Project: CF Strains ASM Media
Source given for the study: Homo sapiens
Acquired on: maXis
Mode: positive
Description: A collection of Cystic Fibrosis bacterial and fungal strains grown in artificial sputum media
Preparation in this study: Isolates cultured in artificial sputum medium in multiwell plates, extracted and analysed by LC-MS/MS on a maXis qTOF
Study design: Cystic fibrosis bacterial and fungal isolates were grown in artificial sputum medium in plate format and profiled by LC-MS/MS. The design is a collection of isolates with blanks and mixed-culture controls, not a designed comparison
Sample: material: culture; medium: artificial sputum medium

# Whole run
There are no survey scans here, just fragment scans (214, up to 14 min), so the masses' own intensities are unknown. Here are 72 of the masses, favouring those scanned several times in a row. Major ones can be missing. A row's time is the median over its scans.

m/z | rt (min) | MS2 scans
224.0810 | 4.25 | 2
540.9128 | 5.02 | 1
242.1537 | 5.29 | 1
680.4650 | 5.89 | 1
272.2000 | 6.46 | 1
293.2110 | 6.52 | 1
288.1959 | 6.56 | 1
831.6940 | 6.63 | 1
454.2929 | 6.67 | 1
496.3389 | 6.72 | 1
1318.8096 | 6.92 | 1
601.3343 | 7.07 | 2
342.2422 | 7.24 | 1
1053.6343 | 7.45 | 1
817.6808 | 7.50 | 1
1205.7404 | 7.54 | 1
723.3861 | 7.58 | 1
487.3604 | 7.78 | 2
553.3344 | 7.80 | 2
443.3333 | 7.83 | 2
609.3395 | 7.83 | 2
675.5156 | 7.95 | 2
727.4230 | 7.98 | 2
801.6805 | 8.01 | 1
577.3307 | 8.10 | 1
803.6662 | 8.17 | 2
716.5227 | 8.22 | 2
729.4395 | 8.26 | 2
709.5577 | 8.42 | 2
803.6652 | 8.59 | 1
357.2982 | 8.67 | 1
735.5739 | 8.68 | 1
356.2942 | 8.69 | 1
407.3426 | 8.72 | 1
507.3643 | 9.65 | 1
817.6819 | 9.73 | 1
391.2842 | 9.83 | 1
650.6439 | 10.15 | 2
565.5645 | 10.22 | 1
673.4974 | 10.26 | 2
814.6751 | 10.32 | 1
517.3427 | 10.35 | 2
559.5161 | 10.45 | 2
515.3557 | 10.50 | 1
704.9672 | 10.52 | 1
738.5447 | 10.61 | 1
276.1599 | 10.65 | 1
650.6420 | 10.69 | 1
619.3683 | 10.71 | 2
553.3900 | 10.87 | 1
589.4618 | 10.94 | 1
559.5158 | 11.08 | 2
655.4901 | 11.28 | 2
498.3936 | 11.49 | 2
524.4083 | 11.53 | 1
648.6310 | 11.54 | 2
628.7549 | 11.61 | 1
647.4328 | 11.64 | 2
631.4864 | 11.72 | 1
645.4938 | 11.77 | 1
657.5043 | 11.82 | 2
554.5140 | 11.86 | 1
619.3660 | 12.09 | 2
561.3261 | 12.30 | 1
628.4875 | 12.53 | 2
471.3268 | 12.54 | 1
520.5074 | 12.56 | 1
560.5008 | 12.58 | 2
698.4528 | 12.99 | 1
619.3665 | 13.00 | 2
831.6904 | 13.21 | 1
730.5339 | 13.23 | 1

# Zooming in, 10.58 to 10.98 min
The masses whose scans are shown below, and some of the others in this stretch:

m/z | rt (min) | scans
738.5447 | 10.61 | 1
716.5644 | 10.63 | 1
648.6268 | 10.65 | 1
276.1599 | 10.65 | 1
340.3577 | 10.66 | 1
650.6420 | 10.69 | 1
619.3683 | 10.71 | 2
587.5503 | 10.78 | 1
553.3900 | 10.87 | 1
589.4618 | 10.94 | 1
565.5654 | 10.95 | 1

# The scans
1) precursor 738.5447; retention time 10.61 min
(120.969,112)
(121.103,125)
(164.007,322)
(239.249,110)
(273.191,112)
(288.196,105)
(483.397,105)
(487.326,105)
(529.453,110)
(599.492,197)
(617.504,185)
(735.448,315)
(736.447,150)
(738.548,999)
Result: Ion formula C40H77NNaO9+; adduct and structure open. Another ion of the same compound would help confirm this.

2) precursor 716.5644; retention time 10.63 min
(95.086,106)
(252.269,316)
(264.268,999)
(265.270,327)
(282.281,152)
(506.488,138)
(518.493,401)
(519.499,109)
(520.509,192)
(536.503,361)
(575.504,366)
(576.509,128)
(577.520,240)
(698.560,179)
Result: Tentatively the lipid HexCer 34:1;O3 (C40H77NO9, [M+H]+).
Assigned peaks:
- 698.560 C40H76NO8+ loss of H2O
- 577.520 C37H69O4+
- 575.504 C37H67O4+
- 536.503 C34H66NO3+
- 520.509 C34H66NO2+
- 518.493 C34H64NO2+
- 282.281 C18H36NO+
- 264.268 C18H34N+
- 252.269 C17H34N+
- 95.086 C7H11+

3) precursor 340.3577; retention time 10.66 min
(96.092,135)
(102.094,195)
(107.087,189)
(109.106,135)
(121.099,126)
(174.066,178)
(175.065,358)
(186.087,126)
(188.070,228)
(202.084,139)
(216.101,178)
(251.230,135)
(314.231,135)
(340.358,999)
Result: Ion formula probably C22H46NO+. A better scan would help confirm this. Some main peaks are unassigned, so the spectrum may be mixed.

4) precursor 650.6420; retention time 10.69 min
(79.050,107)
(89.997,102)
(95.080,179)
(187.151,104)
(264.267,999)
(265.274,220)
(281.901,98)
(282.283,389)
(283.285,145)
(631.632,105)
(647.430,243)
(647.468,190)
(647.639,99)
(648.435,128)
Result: Probably Cer 42:1;O2, C42H83NO3, as [M+H]+.

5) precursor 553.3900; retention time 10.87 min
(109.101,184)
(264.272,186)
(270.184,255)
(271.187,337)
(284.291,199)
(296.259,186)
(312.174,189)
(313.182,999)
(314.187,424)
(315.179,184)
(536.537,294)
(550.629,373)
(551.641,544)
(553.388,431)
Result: Ion formula probably C33H54NaO5+. A better scan would help confirm this. Some main peaks are unassigned, so the spectrum may be mixed.

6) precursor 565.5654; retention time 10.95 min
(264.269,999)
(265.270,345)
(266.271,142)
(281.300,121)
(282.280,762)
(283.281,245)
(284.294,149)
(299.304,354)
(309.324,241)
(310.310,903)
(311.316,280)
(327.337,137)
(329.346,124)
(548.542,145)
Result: [M+H]+ of C36H72N2O2; a weak lead is N-[2-(hexadecanoylamino)ethyl]octadecanamide, CCCCCCCCCCCCCCCCCC(=O)NCCNC(=O)CCCCCCCCCCCCCCC or something close to it.
Assigned peaks:
- 548.542 C36H70NO2+ loss of NH3
- 327.337 C20H43N2O+
- 310.310 C20H40NO+
- 299.304 C18H39N2O+
- 284.294 C18H38NO+
- 282.280 C18H36NO+
- 264.269 C18H34N+

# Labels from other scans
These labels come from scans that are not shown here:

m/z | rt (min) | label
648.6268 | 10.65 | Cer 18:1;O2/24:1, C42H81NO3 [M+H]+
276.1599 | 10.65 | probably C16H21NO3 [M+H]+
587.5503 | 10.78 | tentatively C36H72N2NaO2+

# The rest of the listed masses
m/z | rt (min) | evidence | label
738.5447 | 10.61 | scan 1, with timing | probably [M+Na]+ of the molecule that gives 716.5644 (tentatively HexCer 34:1;O3)
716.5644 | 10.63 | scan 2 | tentatively HexCer 34:1;O3, C40H77NO9 [M+H]+
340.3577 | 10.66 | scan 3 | tentatively C22H46NO+ (the spectrum may be mixed)
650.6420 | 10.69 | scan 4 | likely Cer 42:1;O2, C42H83NO3 [M+H]+
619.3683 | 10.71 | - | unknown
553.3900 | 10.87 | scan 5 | tentatively C33H54NaO5+ (the spectrum may be mixed)
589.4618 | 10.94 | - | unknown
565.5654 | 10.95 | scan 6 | tentatively N-[2-(hexadecanoylamino)ethyl]octadecanamide or an isomer, C36H72N2O2 [M+H]+, usually a lab contaminant

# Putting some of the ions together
- At 10.63 min, 2 masses probably come from one molecule, tentatively HexCer 34:1;O3 (C40H77NO9): 716.5644 [M+H]+ and 738.5447 [M+Na]+.